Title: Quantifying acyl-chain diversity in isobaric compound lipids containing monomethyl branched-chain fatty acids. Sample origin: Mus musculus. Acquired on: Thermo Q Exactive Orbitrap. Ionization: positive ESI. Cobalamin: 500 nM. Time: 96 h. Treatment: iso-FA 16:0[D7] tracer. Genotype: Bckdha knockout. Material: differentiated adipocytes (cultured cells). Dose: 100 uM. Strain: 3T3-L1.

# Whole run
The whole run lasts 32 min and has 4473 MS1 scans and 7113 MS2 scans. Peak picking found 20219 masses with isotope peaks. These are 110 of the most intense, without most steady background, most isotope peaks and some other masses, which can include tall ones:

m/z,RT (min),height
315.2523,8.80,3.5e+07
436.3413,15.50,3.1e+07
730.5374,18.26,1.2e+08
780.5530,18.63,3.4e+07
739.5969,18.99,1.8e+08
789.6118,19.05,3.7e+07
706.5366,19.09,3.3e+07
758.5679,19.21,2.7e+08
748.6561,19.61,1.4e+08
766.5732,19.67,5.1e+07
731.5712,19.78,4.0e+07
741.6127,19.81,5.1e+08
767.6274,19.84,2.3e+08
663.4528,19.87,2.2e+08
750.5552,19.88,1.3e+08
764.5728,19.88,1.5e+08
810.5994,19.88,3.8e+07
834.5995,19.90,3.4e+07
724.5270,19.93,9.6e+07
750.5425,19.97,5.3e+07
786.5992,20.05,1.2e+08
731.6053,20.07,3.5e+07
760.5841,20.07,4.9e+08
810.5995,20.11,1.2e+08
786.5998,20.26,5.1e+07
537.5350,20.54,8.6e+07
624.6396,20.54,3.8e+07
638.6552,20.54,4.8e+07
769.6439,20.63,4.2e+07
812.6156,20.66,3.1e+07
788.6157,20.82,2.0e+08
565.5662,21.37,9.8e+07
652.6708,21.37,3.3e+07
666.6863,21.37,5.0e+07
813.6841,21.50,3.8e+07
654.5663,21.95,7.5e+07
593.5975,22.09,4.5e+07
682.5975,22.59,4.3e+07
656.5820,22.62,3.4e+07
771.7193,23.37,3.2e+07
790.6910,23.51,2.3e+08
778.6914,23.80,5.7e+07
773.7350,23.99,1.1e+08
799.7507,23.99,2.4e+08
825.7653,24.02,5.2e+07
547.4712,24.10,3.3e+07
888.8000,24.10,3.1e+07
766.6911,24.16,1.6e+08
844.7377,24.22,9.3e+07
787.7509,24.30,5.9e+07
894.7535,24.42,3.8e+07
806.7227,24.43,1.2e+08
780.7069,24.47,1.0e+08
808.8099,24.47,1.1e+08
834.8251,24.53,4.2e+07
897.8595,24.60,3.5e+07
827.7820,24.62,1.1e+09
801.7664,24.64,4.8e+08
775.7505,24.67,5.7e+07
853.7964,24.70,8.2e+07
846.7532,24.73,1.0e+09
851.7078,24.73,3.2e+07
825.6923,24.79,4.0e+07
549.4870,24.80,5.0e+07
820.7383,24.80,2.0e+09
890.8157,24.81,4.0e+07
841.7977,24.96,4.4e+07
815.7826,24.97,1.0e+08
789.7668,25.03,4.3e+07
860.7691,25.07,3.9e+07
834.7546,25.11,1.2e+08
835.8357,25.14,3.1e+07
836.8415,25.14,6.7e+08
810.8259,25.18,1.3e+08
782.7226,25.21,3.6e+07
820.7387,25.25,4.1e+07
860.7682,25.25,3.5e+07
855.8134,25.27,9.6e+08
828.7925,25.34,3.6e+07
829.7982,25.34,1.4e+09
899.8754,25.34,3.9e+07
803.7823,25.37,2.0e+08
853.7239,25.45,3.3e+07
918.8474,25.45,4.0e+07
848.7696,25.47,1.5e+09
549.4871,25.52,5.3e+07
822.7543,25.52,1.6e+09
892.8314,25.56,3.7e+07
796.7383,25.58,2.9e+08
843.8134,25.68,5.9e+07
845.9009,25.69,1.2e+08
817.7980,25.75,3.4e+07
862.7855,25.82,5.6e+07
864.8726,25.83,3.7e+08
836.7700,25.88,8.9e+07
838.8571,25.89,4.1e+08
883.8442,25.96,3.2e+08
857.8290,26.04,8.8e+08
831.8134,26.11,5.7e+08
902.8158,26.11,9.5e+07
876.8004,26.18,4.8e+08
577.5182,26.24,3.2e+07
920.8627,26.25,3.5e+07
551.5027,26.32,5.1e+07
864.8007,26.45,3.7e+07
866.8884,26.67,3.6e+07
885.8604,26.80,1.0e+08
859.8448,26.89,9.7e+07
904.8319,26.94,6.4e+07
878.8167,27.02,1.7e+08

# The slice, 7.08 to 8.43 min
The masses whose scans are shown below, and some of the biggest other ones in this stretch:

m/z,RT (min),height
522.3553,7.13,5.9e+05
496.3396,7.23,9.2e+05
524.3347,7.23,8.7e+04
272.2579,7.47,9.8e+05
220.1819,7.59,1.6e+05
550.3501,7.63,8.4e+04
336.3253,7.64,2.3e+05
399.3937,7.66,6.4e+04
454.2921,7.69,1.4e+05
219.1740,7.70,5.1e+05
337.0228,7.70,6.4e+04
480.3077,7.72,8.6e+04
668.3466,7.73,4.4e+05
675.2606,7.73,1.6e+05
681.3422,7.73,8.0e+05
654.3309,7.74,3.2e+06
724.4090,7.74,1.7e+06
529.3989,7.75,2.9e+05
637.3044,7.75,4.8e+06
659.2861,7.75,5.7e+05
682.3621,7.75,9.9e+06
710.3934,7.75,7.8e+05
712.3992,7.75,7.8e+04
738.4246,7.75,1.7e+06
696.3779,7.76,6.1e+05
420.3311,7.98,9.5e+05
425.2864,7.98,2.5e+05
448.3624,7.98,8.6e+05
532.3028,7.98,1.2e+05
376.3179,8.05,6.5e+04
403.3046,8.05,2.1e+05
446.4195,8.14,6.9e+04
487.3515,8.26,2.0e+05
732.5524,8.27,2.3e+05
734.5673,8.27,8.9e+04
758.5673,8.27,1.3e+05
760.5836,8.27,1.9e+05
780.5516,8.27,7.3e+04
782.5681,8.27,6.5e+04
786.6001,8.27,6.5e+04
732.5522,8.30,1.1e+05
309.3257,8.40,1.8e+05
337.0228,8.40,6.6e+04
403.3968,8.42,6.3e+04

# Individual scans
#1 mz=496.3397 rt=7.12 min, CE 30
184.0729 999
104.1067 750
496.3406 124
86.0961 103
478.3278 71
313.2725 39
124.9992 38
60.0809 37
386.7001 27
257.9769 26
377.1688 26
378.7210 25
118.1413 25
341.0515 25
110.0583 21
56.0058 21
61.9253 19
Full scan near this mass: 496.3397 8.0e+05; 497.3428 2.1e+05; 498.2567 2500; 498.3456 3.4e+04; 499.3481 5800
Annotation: lysophosphatidylcholine; LPC 16:0; C24H50NO7P; [M+H]+.
Peak formulas, by exact mass: 86.0961: C5H12N+; 104.1067: C5H14NO+; 184.0729: C5H15NO4P+; 478.3278: C24H49NO6P+ (loss of H2O); 496.3406: precursor

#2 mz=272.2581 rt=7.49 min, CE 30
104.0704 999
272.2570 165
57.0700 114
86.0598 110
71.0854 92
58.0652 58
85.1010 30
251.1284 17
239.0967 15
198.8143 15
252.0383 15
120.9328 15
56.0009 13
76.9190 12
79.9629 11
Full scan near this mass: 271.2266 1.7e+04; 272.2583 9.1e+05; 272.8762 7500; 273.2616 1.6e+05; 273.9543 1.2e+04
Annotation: Likely 2-(Dodecyldimethylammonio)acetate, CCCCCCCCCCCC[N+](C)(C)CC(=O)[O-] or a close isomer (C16H33NO2, [M+H]+). Class: Carboxylic acids and derivatives.
Peak formulas, by exact mass: 57.0700: C4H9+; 58.0652: C3H8N+; 71.0854: C5H11+; 86.0598: C4H8NO+; 104.0704: C4H10NO2+; 272.2570: precursor

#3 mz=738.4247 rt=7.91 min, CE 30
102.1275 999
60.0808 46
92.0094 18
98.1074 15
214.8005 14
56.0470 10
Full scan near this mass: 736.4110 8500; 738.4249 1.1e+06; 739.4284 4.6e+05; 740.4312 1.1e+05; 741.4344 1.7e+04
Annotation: By mass alone: 102.1275 C6H16N+. Candidate ion formulas, none certain: C35H64NO15+, score 0.20.

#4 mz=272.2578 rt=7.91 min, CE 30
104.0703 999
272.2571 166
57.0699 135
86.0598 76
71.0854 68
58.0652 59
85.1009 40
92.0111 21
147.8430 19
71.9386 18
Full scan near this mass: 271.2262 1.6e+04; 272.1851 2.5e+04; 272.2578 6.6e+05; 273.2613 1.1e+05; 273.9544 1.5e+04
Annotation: Likely 2-(Dodecyldimethylammonio)acetate, CCCCCCCCCCCC[N+](C)(C)CC(=O)[O-] or a close isomer (C16H33NO2, [M+H]+). Class: Carboxylic acids and derivatives.
Peak formulas, by exact mass: 57.0699: C4H9+; 58.0652: C3H8N+; 71.0854: C5H11+; 85.1009: C6H13+; 86.0598: C4H8NO+; 104.0703: C4H10NO2+; 272.2571: precursor

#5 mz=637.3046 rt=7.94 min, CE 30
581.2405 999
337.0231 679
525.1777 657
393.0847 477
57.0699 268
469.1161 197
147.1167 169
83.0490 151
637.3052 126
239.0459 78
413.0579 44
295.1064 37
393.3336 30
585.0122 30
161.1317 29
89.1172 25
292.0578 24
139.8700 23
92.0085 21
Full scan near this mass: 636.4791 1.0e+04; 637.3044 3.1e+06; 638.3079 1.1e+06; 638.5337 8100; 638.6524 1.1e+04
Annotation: Tentatively CC(C)(C)c1ccc(OP2(=O)OCC3(CO2)COP(=O)(Oc2ccc(C(C)(C)C)cc2C(C)(C)C)OC3)c(C(C)(C)C)c1 (C33H50O8P2, [M+H]+). Class: Organic phosphoric acids and derivatives.
Chance of each structure for C33H50O8P2 [M+H]+: 0.65 CC(C)(C)c1ccc(OP2(=O)OCC3(CO2)COP(=O)(Oc2ccc(C(C)(C)C)cc2C(C)(C)C)OC3)c(C(C)(C)C)c1; 0.35 none of these
Peak formulas, by exact mass: 57.0699: C4H9+; 83.0490: C5H7O+; 147.1167: C11H15+; 239.0459: C11H12O4P+; 337.0231: C11H15O8P2+; 393.0847: C15H23O8P2+; 469.1161: C21H27O8P2+; 525.1777: C25H35O8P2+; 581.2405: C29H43O8P2+ (loss of C4H8); 637.3052: precursor

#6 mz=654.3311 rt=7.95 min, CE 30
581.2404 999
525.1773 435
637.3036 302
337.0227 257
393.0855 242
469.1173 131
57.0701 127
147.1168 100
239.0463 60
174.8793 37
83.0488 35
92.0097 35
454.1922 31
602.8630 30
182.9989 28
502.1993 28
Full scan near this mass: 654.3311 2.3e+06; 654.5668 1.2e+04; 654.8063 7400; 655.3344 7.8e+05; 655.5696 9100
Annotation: Appears at about the same time as scan 5, and together they fit one molecule, C33H50O8P2, as [M+H]+ there and [M+NH4]+ here. Tentatively CC(C)(C)c1ccc(OP2(=O)OCC3(CO2)COP(=O)(Oc2ccc(C(C)(C)C)cc2C(C)(C)C)OC3)c(C(C)(C)C)c1 (C33H50O8P2, [M+NH4]+). Class: Organic phosphoric acids and derivatives.
Chance of each structure for C33H50O8P2 [M+NH4]+: 0.65 CC(C)(C)c1ccc(OP2(=O)OCC3(CO2)COP(=O)(Oc2ccc(C(C)(C)C)cc2C(C)(C)C)OC3)c(C(C)(C)C)c1; 0.35 none of these
Peak formulas, by exact mass: 57.0701: C4H9+; 147.1168: C11H15+; 239.0463: C11H12O4P+; 337.0227: C11H15O8P2+; 393.0855: C15H23O8P2+; 469.1173: C21H27O8P2+; 525.1773: C25H35O8P2+; 581.2404: C29H43O8P2+ (loss of C4H11N); 637.3036: C33H51O8P2+ (loss of NH3)

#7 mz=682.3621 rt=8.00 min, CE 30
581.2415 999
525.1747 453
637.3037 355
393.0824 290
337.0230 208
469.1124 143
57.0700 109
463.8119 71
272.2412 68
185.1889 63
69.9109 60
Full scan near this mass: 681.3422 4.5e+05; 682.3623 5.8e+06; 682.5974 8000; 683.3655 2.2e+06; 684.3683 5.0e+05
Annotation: Precursor loses C2H7N to 637.3037. By mass alone: 57.0700 C4H9+.

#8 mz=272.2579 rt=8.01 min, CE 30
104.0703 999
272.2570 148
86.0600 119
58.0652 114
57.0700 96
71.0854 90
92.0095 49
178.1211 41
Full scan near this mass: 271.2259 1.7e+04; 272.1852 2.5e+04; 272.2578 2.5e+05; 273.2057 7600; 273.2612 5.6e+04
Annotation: Likely 2-(Dodecyldimethylammonio)acetate, CCCCCCCCCCCC[N+](C)(C)CC(=O)[O-] or a close isomer (C16H33NO2, [M+H]+). Class: Carboxylic acids and derivatives.
Peak formulas, by exact mass: 57.0700: C4H9+; 58.0652: C3H8N+; 71.0854: C5H11+; 86.0600: C4H8NO+; 104.0703: C4H10NO2+; 272.2570: precursor

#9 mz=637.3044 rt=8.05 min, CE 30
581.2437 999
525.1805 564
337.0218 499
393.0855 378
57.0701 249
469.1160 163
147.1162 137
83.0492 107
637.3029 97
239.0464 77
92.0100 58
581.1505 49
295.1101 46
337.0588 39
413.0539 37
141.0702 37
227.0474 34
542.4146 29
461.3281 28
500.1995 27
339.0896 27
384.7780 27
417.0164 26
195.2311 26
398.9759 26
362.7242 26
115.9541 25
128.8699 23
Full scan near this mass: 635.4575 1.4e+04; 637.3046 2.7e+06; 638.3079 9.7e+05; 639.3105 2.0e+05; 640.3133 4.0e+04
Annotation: Best ion formula, uncertain: C33H51O8P2+. Class: Organic phosphoric acids and derivatives.
Peak formulas, by exact mass: 57.0701: C4H9+; 83.0492: C5H7O+; 147.1162: C11H15+; 239.0464: C11H12O4P+; 295.1101: C22H15O+; 337.0218: C11H15O8P2+; 393.0855: C15H23O8P2+; 469.1160: C21H27O8P2+; 525.1805: C25H35O8P2+; 637.3029: precursor

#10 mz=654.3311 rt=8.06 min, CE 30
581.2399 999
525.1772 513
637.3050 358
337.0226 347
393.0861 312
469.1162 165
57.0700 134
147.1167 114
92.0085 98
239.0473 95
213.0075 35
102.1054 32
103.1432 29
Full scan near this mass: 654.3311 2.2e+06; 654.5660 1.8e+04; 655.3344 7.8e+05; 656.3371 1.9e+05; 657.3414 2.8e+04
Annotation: Comes out with scan 5, and the two masses fit one molecule, C33H50O8P2, as [M+H]+ there and [M+NH4]+ here. Tentatively CC(C)(C)c1ccc(OP2(=O)OCC3(CO2)COP(=O)(Oc2ccc(C(C)(C)C)cc2C(C)(C)C)OC3)c(C(C)(C)C)c1 (C33H50O8P2, [M+NH4]+). Class: Organic phosphoric acids and derivatives.
Chance of each structure for C33H50O8P2 [M+NH4]+: 0.65 CC(C)(C)c1ccc(OP2(=O)OCC3(CO2)COP(=O)(Oc2ccc(C(C)(C)C)cc2C(C)(C)C)OC3)c(C(C)(C)C)c1; 0.35 none of these
Peak formulas, by exact mass: 57.0700: C4H9+; 147.1167: C11H15+; 337.0226: C11H15O8P2+; 393.0861: C15H23O8P2+; 469.1162: C21H27O8P2+; 525.1772: C25H35O8P2+; 581.2399: C29H43O8P2+ (loss of C4H11N); 637.3050: C33H51O8P2+ (loss of NH3)

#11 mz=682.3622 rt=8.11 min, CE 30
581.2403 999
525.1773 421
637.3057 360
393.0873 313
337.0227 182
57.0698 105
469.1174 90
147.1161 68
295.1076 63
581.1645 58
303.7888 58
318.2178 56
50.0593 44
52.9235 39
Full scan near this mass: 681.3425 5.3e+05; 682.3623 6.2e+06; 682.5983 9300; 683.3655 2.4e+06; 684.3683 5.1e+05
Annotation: Candidate ion formulas, none certain: C35H58NO8P2+, score 0.56. The first would be C35H57NO8P2 as [M+H]+. Under C35H58NO8P2+: fragments: 637.3057 C33H51O8P2+, 581.2403 C29H43O8P2+, 525.1773 C25H35O8P2+, 469.1174 C21H27O8P2+, 337.0227 C11H15O8P2+, 318.2178 C16H33NO3P+, 295.1076 C15H20O4P+, 147.1161 C11H15+, 57.0698 C4H9+.

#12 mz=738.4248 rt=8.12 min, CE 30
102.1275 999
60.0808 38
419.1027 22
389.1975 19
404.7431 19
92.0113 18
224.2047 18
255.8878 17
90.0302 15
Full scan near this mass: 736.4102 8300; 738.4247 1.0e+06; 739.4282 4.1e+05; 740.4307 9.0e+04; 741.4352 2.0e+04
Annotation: By mass alone: 102.1275 C6H16N+. Candidate ion formulas, none certain: C35H64NO15+, score 0.25.

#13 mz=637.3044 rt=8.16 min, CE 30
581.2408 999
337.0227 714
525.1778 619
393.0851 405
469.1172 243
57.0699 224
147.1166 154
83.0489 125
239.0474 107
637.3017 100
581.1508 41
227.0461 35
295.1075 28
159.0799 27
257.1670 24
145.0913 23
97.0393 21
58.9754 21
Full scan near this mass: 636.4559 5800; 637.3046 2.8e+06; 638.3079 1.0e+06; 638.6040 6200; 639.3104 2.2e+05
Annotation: Tentatively CC(C)(C)c1ccc(OP2(=O)OCC3(CO2)COP(=O)(Oc2ccc(C(C)(C)C)cc2C(C)(C)C)OC3)c(C(C)(C)C)c1 (C33H50O8P2, [M+H]+). Class: Organic phosphoric acids and derivatives.
Chance of each structure for C33H50O8P2 [M+H]+: 0.65 CC(C)(C)c1ccc(OP2(=O)OCC3(CO2)COP(=O)(Oc2ccc(C(C)(C)C)cc2C(C)(C)C)OC3)c(C(C)(C)C)c1; 0.35 none of these
Peak formulas, by exact mass: 57.0699: C4H9+; 83.0489: C5H7O+; 147.1166: C11H15+; 337.0227: C11H15O8P2+; 393.0851: C15H23O8P2+; 469.1172: C21H27O8P2+; 525.1778: C25H35O8P2+; 581.2408: C29H43O8P2+ (loss of C4H8); 637.3017: precursor

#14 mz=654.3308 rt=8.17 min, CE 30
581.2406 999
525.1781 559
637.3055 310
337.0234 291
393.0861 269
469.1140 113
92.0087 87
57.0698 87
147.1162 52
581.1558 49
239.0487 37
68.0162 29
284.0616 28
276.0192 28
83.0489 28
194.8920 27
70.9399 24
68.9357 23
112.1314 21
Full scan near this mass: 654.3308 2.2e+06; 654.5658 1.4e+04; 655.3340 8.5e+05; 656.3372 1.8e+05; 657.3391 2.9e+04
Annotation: This mass peaks at the same time as that of scan 5, and together they fit one molecule, C33H50O8P2, as [M+H]+ there and [M+NH4]+ here. Tentatively CC(C)(C)c1ccc(OP2(=O)OCC3(CO2)COP(=O)(Oc2ccc(C(C)(C)C)cc2C(C)(C)C)OC3)c(C(C)(C)C)c1 (C33H50O8P2, [M+NH4]+). Class: Organic phosphoric acids and derivatives.
Chance of each structure for C33H50O8P2 [M+NH4]+: 0.65 CC(C)(C)c1ccc(OP2(=O)OCC3(CO2)COP(=O)(Oc2ccc(C(C)(C)C)cc2C(C)(C)C)OC3)c(C(C)(C)C)c1; 0.35 none of these
Peak formulas, by exact mass: 57.0698: C4H9+; 147.1162: C11H15+; 337.0234: C11H15O8P2+; 393.0861: C15H23O8P2+; 525.1781: C25H35O8P2+; 581.2406: C29H43O8P2+ (loss of C4H11N); 637.3055: C33H51O8P2+ (loss of NH3)

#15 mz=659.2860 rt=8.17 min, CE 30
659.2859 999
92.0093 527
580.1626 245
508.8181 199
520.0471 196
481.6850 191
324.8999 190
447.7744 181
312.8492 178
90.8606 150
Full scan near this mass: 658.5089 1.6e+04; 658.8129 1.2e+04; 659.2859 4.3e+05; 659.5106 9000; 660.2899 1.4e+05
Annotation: This mass peaks at the same time as that of scan 5, and together they fit one molecule, C33H50O8P2, as [M+H]+ there and [M+Na]+ here. That would make the ion C33H50NaO8P2+.

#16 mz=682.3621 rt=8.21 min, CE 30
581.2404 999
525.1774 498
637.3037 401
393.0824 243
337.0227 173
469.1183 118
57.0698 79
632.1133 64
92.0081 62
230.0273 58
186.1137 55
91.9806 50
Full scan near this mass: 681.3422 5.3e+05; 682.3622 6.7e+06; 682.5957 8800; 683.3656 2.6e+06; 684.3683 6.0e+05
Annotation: Precursor loses C2H7N to 637.3037. By mass alone: 57.0698 C4H9+.

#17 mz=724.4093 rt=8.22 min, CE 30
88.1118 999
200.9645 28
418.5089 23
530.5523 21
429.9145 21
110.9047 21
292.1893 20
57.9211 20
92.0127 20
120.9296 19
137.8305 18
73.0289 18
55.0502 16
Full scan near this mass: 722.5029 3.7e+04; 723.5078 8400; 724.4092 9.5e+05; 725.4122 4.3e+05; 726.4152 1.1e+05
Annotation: By mass alone: 88.1118 C5H14N+. Candidate ion formulas, none certain: C38H64NO8P2+, score 0.36; C34H62NO15+, score 0.14.

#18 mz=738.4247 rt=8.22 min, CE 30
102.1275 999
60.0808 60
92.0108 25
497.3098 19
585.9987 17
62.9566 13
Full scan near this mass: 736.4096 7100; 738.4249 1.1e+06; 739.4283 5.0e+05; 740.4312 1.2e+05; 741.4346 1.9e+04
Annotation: By mass alone: 102.1275 C6H16N+, 60.0808 C3H10N+. Candidate ion formulas, none certain: C35H64NO15+, score 0.20.

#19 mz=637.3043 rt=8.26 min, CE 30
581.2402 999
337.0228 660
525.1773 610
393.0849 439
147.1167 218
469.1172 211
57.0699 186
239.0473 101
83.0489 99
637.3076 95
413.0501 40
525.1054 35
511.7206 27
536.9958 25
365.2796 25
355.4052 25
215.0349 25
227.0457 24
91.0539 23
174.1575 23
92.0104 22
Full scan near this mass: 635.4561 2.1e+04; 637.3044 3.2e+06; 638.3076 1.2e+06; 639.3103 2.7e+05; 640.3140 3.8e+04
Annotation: Tentatively CC(C)(C)c1ccc(OP2(=O)OCC3(CO2)COP(=O)(Oc2ccc(C(C)(C)C)cc2C(C)(C)C)OC3)c(C(C)(C)C)c1 (C33H50O8P2, [M+H]+). Class: Organic phosphoric acids and derivatives.
Chance of each structure for C33H50O8P2 [M+H]+: 0.65 CC(C)(C)c1ccc(OP2(=O)OCC3(CO2)COP(=O)(Oc2ccc(C(C)(C)C)cc2C(C)(C)C)OC3)c(C(C)(C)C)c1; 0.35 none of these
Peak formulas, by exact mass: 57.0699: C4H9+; 83.0489: C5H7O+; 147.1167: C11H15+; 337.0228: C11H15O8P2+; 393.0849: C15H23O8P2+; 469.1172: C21H27O8P2+; 525.1773: C25H35O8P2+; 581.2402: C29H43O8P2+ (loss of C4H8); 637.3076: precursor

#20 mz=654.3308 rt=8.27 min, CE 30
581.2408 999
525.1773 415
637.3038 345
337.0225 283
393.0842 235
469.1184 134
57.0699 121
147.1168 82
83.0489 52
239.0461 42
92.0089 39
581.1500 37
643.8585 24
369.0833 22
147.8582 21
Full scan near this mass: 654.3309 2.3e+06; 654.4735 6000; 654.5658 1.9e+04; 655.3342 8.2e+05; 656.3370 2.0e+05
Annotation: This mass peaks at the same time as that of scan 5, and together they fit one molecule, C33H50O8P2, as [M+H]+ there and [M+NH4]+ here. Tentatively CC(C)(C)c1ccc(OP2(=O)OCC3(CO2)COP(=O)(Oc2ccc(C(C)(C)C)cc2C(C)(C)C)OC3)c(C(C)(C)C)c1 (C33H50O8P2, [M+NH4]+). Class: Organic phosphoric acids and derivatives.
Chance of each structure for C33H50O8P2 [M+NH4]+: 0.66 CC(C)(C)c1ccc(OP2(=O)OCC3(CO2)COP(=O)(Oc2ccc(C(C)(C)C)cc2C(C)(C)C)OC3)c(C(C)(C)C)c1; 0.34 none of these
Peak formulas, by exact mass: 57.0699: C4H9+; 83.0489: C5H7O+; 147.1168: C11H15+; 239.0461: C11H12O4P+; 337.0225: C11H15O8P2+; 393.0842: C15H23O8P2+; 525.1773: C25H35O8P2+; 581.2408: C29H43O8P2+ (loss of C4H11N); 637.3038: C33H51O8P2+ (loss of NH3)

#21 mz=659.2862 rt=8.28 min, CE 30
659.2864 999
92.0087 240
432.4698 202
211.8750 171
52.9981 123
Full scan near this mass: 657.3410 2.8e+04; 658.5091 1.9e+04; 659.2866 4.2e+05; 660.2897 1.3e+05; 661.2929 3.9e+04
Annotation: This mass peaks at the same time as that of scan 5, and the two masses fit one molecule, C33H50O8P2, as [M+H]+ there and [M+Na]+ here. So this ion is probably C33H50NaO8P2+.

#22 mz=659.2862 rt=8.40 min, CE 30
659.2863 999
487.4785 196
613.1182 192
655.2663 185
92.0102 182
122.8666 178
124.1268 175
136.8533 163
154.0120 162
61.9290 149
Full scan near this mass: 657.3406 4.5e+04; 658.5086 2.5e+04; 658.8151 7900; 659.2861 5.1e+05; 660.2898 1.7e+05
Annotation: This mass peaks at the same time as that of scan 5, and together they fit one molecule, C33H50O8P2, as [M+H]+ there and [M+Na]+ here. That would make the ion C33H50NaO8P2+.

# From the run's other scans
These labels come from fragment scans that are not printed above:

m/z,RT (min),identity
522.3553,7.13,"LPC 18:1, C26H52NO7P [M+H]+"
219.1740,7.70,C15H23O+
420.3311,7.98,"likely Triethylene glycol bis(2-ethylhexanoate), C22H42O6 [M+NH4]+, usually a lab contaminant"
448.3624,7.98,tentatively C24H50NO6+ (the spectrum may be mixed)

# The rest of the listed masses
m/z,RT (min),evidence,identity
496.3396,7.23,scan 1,"LPC 16:0, C24H50NO7P [M+H]+"
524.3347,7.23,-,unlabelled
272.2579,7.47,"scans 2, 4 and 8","likely 2-(Dodecyldimethylammonio)acetate or an isomer, C16H33NO2 [M+H]+, usually a lab contaminant"
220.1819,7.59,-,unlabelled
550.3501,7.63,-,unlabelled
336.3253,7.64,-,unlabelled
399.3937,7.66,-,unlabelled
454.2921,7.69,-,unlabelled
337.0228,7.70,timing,"probably an in-source fragment of the molecule that gives 637.3044 (C33H50O8P2), usually a lab contaminant"
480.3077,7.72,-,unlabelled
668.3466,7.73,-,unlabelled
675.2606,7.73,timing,"probably [M+K]+ of the molecule that gives 637.3044 (C33H50O8P2), usually a lab contaminant"
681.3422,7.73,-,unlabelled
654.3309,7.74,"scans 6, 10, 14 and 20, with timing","probably [M+NH4]+ of the molecule that gives 637.3044 (C33H50O8P2), usually a lab contaminant"
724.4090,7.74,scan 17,unlabelled
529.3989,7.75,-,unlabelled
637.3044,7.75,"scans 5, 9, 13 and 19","tentatively CC(C)(C)c1ccc(OP2(=O)OCC3(CO2)COP(=O)(Oc2ccc(C(C)(C)C)cc2C(C)(C)C)OC3)c(C(C)(C)C)c1, C33H50O8P2 [M+H]+, usually a lab contaminant"
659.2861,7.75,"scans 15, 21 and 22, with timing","probably [M+Na]+ of the molecule that gives 637.3044 (C33H50O8P2), usually a lab contaminant"
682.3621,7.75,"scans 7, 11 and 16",unlabelled
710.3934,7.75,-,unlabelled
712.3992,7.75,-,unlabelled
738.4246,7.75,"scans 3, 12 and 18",unlabelled
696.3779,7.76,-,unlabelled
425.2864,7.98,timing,"probably [M+Na]+ of the molecule that gives 420.3311 (likely Triethylene glycol bis(2-ethylhexanoate)), usually a lab contaminant"
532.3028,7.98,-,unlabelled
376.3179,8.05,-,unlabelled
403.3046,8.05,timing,"probably [M+H]+ of the molecule that gives 420.3311 (likely Triethylene glycol bis(2-ethylhexanoate)), usually a lab contaminant"
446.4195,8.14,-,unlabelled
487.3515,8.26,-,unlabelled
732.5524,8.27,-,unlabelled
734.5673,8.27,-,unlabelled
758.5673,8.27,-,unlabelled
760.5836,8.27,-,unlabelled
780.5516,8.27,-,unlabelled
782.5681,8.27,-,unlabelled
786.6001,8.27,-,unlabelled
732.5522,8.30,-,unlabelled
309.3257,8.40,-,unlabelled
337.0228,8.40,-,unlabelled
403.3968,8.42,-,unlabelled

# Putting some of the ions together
- At 7.75 min, 5 masses probably come from one molecule, tentatively CC(C)(C)c1ccc(OP2(=O)OCC3(CO2)COP(=O)(Oc2ccc(C(C)(C)C)cc2C(C)(C)C)OC3)c(C(C)(C)C)c1 (C33H50O8P2), usually a lab contaminant: 637.3044 [M+H]+, 659.2861 [M+Na]+, 654.3309 [M+NH4]+, 675.2606 [M+K]+ and 337.0228 fragment.
- At 7.98 min, 3 masses probably come from one molecule, likely Triethylene glycol bis(2-ethylhexanoate) (C22H42O6), usually a lab contaminant: 420.3311 [M+NH4]+, 403.3046 [M+H]+ and 425.2864 [M+Na]+.